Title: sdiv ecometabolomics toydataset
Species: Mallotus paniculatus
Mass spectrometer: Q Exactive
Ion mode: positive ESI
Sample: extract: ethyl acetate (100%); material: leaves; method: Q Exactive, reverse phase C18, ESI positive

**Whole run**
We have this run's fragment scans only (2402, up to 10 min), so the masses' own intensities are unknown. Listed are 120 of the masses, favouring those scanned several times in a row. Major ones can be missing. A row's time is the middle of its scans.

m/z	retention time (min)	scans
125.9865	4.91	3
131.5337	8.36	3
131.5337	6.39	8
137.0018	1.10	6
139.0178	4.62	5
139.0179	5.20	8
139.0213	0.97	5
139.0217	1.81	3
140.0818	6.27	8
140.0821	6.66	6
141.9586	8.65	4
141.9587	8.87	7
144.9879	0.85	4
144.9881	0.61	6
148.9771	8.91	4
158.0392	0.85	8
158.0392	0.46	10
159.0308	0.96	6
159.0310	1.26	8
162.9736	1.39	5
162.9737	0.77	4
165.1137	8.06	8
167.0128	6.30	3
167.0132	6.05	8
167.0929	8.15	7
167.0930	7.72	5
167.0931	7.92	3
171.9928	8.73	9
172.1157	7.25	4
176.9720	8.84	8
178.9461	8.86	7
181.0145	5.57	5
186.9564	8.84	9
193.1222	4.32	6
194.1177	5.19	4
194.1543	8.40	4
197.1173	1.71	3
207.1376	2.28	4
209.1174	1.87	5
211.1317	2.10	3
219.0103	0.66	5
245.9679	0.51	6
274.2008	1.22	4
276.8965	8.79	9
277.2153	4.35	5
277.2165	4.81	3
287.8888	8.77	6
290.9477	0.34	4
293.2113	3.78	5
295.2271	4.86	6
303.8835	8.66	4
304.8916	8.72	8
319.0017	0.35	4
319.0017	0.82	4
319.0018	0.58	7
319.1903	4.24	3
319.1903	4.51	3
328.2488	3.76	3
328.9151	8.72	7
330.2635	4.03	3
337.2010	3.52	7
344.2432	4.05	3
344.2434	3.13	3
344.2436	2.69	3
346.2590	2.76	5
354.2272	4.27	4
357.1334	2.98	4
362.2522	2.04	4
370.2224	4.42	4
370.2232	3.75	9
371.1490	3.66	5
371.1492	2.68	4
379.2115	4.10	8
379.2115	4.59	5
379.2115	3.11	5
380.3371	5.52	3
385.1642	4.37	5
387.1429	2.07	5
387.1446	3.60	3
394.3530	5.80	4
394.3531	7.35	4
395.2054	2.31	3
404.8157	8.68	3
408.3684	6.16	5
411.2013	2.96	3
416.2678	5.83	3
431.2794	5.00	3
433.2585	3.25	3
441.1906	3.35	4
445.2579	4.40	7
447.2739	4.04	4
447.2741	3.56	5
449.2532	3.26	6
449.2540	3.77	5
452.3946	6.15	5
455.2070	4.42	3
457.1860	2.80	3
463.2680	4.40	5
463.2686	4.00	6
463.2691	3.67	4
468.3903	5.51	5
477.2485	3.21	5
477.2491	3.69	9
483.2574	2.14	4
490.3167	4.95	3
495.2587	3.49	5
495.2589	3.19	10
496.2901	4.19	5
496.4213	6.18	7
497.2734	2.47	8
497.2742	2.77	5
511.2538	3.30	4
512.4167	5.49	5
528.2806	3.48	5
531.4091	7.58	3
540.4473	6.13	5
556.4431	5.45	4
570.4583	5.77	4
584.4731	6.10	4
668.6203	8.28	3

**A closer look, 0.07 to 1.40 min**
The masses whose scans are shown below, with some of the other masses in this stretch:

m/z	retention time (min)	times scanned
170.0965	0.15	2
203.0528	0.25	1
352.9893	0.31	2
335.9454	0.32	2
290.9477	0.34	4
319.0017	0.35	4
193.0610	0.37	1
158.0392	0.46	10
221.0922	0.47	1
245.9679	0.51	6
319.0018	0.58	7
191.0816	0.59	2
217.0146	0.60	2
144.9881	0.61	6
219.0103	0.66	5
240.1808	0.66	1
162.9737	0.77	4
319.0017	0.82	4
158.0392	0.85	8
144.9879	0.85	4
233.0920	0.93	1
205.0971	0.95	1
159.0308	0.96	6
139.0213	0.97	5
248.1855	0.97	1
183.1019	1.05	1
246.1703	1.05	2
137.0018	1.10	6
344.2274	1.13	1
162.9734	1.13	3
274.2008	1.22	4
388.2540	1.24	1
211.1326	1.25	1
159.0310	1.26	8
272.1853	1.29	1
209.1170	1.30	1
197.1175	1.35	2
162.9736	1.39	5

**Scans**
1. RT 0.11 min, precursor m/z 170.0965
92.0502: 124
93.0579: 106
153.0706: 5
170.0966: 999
Ion formula C12H12N+; adduct and structure open. Class: Benzene and substituted derivatives.
Fragment ions:
92.0502 = C6H6N+ (loss of C6H6)
93.0579 = C6H7N+•
153.0706 = C12H9+ (loss of NH3)
170.0966 = C12H12N+ (precursor)

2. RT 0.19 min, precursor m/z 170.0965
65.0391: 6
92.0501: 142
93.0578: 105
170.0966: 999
Ion formula C12H12N+; adduct and structure open.
Fragment ions:
65.0391 = C5H5+
92.0501 = C6H6N+ (loss of C6H6)
93.0578 = C6H7N+•
170.0966 = C12H12N+ (precursor)

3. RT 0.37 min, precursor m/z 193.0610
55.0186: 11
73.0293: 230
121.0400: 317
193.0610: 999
C9H9N2O3+; most likely C9H8N2O3 as [M+H]+. No structure assigned.
Fragment ions:
73.0293 = C3H5O2+
121.0400 = C6H5N2O+ (loss of C3H4O2)
193.0610 = C9H9N2O3+ (precursor)

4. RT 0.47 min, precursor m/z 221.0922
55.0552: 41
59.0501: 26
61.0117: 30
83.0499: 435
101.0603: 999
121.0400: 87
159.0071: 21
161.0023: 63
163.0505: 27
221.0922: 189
C11H13N2O3+; most likely C11H12N2O3 as [M+H]+. No structure assigned.
Fragment ions:
55.0552 = C4H7+
83.0499 = C5H7O+
101.0603 = C5H9O2+
121.0400 = C6H5N2O+
221.0922 = C11H13N2O3+ (precursor)

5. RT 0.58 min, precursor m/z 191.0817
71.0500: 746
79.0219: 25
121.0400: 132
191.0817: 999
C10H11N2O2+; most likely C10H10N2O2 as [M+H]+. No structure assigned.
Fragment ions:
71.0500 = C4H7O+
121.0400 = C6H5N2O+ (loss of C4H6O)
191.0817 = C10H11N2O2+ (precursor)

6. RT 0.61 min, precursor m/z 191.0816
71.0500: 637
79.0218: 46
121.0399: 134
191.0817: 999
C10H11N2O2+; most likely C10H10N2O2 as [M+H]+. No structure assigned.
Fragment ions:
71.0500 = C4H7O+
121.0399 = C6H5N2O+ (loss of C4H6O)
191.0817 = C10H11N2O2+ (precursor)

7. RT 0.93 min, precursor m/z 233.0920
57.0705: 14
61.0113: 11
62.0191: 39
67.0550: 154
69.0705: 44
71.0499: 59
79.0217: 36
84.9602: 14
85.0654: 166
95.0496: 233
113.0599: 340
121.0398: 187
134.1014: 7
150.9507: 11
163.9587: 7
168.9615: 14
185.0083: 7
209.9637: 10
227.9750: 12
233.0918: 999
Best ion formula, uncertain: C12H13N2O3+.
Fragment ions:
57.0705 = C4H9+
67.0550 = C5H7+
69.0705 = C5H9+
71.0499 = C4H7O+
85.0654 = C5H9O+
95.0496 = C6H7O+
113.0599 = C6H9O2+
121.0398 = C6H5N2O+
233.0918 = C12H13N2O3+ (precursor)

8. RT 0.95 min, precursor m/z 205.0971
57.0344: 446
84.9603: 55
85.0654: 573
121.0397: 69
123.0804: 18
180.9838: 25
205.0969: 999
C11H13N2O2+; most likely C11H12N2O2 as [M+H]+. No structure assigned.
Fragment ions:
57.0344 = C3H5O+
85.0654 = C5H9O+
121.0397 = C6H5N2O+ (loss of C5H8O)
205.0969 = C11H13N2O2+ (precursor)

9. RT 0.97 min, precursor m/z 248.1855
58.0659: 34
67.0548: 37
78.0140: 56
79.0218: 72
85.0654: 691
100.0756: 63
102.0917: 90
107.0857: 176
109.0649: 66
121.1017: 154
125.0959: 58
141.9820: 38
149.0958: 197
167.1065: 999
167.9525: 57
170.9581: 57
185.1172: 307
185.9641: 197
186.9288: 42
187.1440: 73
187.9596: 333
C12H26NO4+; most likely C12H22O4 as [M+NH4]+. No structure assigned.
Fragment ions:
85.0654 = C5H9O+
107.0857 = C8H11+
109.0649 = C7H9O+
121.1017 = C9H13+
125.0959 = C8H13O+
149.0958 = C10H13O+
167.1065 = C10H15O2+
185.1172 = C10H17O3+

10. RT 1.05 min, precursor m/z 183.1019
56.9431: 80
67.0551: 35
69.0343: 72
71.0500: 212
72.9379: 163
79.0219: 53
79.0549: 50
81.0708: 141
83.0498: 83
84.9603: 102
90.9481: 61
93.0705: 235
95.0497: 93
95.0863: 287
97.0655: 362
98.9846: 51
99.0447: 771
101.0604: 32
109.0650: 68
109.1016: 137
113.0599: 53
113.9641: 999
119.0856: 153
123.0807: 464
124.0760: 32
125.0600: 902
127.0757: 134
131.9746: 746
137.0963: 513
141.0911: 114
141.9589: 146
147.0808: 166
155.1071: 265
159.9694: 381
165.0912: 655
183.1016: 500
C10H15O3+; most likely C10H14O3 as [M+H]+. No structure assigned.
Fragment ions:
69.0343 = C4H5O+
71.0500 = C4H7O+
79.0549 = C6H7+
81.0708 = C6H9+
83.0498 = C5H7O+
93.0705 = C7H9+ (loss of C3H6O3)
95.0497 = C6H7O+ (loss of C4H8O2)
95.0863 = C7H11+ (loss of C3H4O3)
97.0655 = C6H9O+ (loss of C4H6O2)
99.0447 = C5H7O2+ (loss of C5H8O)
109.0650 = C7H9O+ (loss of C3H6O2)
109.1016 = C8H13+ (loss of C2H2O3)
113.0599 = C6H9O2+ (loss of C4H6O)
119.0856 = C9H11+ (loss of CH2O2 + H2O)
123.0807 = C8H11O+ (loss of C2H4O2)
125.0600 = C7H9O2+ (loss of C3H6O)
127.0757 = C7H11O2+ (loss of C3H4O)
137.0963 = C9H13O+ (loss of CH2O2)
141.0911 = C8H13O2+ (loss of C2H2O)
147.0808 = C10H11O+ (loss of 2 H2O)
155.1071 = C9H15O2+ (loss of CO)
165.0912 = C10H13O2+ (loss of H2O)
183.1016 = C10H15O3+ (precursor)

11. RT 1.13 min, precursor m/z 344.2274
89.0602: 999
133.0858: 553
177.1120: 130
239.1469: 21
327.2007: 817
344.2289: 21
C14H30O8, seen as [M+NH4]+; assigned to heptaethylene glycol, OCCOCCOCCOCCOCCOCCOCCO. Class: Organooxygen compounds.
Candidates for C14H30O8 [M+NH4]+, with the chance of each:
heptaethylene glycol, OCCOCCOCCOCCOCCOCCOCCO 96%
none of these 4%
Fragment ions:
89.0602 = C4H9O2+ (*CCOCCO)
133.0858 = C6H13O3+ (*CCOCCOCCO)
177.1120 = C8H17O4+ (*CCOCCOCCOCCO)
327.2007 = C14H31O8+ (loss of NH3)
344.2289 = C14H34NO8+ (precursor)

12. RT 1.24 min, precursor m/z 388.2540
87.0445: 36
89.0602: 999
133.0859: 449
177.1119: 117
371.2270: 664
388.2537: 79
C16H34O9, seen as [M+NH4]+; assigned to Octaethylene glycol, OCCOCCOCCOCCOCCOCCOCCOCCO. Class: Organooxygen compounds.
Candidates for C16H34O9 [M+NH4]+, with the chance of each:
Octaethylene glycol, OCCOCCOCCOCCOCCOCCOCCOCCO 92%
none of these 8%
Fragment ions:
89.0602 = C4H9O2+ (*CCOCCO)
133.0859 = C6H13O3+ (*CCOCCOCCO)
177.1119 = C8H17O4+ (*CCOCCOCCOCCO)
371.2270 = C16H35O9+ (loss of NH3)
388.2537 = C16H38NO9+ (precursor)

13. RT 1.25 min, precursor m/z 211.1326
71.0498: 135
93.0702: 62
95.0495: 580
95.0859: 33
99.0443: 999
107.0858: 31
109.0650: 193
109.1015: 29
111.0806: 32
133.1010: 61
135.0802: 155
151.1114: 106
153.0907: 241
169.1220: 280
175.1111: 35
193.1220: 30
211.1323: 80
Ion formula C12H19O3+; adduct and structure open.
Fragment ions:
71.0498 = C4H7O+
93.0702 = C7H9+
95.0495 = C6H7O+
99.0443 = C5H7O2+
109.0650 = C7H9O+
133.1010 = C10H13+ (loss of C2H6O3)
135.0802 = C9H11O+ (loss of C3H8O2)
151.1114 = C10H15O+ (loss of C2H4O2)
153.0907 = C9H13O2+ (loss of C3H6O)
169.1220 = C10H17O2+ (loss of C2H2O)
211.1323 = C12H19O3+ (precursor)

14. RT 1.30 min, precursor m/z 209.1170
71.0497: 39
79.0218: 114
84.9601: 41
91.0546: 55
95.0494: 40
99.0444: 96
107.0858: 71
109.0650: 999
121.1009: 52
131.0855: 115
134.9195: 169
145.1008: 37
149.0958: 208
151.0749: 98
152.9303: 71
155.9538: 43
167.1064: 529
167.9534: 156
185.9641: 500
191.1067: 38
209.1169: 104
C12H17O3+; most likely C12H16O3 as [M+H]+. No structure assigned.
Fragment ions:
91.0546 = C7H7+
99.0444 = C5H7O2+
107.0858 = C8H11+
109.0650 = C7H9O+
121.1009 = C9H13+ (loss of C3H4O3)
131.0855 = C10H11+ (loss of C2H6O3)
149.0958 = C10H13O+ (loss of C2H4O2)
151.0749 = C9H11O2+ (loss of C3H6O)
167.1064 = C10H15O2+ (loss of C2H2O)
209.1169 = C12H17O3+ (precursor)

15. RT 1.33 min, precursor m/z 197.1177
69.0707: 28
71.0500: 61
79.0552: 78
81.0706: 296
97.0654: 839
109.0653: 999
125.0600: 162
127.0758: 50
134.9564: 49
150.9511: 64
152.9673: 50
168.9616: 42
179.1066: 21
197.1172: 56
Ion formula C11H17O3+; adduct and structure open.
Fragment ions:
71.0500 = C4H7O+
79.0552 = C6H7+
81.0706 = C6H9+
97.0654 = C6H9O+
109.0653 = C7H9O+ (loss of C4H8O2)
125.0600 = C7H9O2+ (loss of C4H8O)
127.0758 = C7H11O2+ (loss of C4H6O)
197.1172 = C11H17O3+ (precursor)

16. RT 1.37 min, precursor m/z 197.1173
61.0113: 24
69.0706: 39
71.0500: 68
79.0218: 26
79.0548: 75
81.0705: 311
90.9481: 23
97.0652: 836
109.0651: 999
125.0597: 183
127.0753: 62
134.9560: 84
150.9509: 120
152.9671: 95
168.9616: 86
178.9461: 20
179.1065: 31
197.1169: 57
Ion formula C11H17O3+; adduct and structure open.
Fragment ions:
71.0500 = C4H7O+
79.0548 = C6H7+
81.0705 = C6H9+
97.0652 = C6H9O+
109.0651 = C7H9O+ (loss of C4H8O2)
125.0597 = C7H9O2+ (loss of C4H8O)
127.0753 = C7H11O2+ (loss of C4H6O)
197.1169 = C11H17O3+ (precursor)

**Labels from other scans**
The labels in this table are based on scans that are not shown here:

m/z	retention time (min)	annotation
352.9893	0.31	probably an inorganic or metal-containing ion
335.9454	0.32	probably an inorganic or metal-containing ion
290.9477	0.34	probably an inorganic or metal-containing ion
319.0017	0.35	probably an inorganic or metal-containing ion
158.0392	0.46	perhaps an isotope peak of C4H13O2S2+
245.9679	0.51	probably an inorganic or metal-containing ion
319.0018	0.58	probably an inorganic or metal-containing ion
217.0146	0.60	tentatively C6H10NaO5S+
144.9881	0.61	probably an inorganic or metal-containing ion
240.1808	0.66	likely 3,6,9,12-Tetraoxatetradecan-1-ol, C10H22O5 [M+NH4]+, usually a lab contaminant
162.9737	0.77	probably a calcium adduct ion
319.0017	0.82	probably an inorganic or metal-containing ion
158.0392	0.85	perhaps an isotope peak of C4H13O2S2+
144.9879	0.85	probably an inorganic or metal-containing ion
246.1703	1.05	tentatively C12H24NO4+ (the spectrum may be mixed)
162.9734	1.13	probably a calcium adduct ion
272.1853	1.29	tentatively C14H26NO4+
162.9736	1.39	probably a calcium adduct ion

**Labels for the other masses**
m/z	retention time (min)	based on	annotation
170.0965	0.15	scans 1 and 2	C12H12N+
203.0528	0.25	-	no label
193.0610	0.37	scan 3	probably C9H8N2O3 [M+H]+
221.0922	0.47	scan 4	probably C11H12N2O3 [M+H]+
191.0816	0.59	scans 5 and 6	probably C10H10N2O2 [M+H]+
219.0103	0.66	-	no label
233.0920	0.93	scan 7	tentatively C12H13N2O3+
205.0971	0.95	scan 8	probably C11H12N2O2 [M+H]+
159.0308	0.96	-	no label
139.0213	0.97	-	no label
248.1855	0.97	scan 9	probably C12H22O4 [M+NH4]+
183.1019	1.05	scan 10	probably C10H14O3 [M+H]+
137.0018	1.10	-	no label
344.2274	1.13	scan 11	heptaethylene glycol, C14H30O8 [M+NH4]+, usually a lab contaminant
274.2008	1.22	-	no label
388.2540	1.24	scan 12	Octaethylene glycol, C16H34O9 [M+NH4]+, usually a lab contaminant
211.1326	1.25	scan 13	C12H19O3+
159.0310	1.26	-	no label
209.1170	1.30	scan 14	probably C12H16O3 [M+H]+
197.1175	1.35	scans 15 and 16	C11H17O3+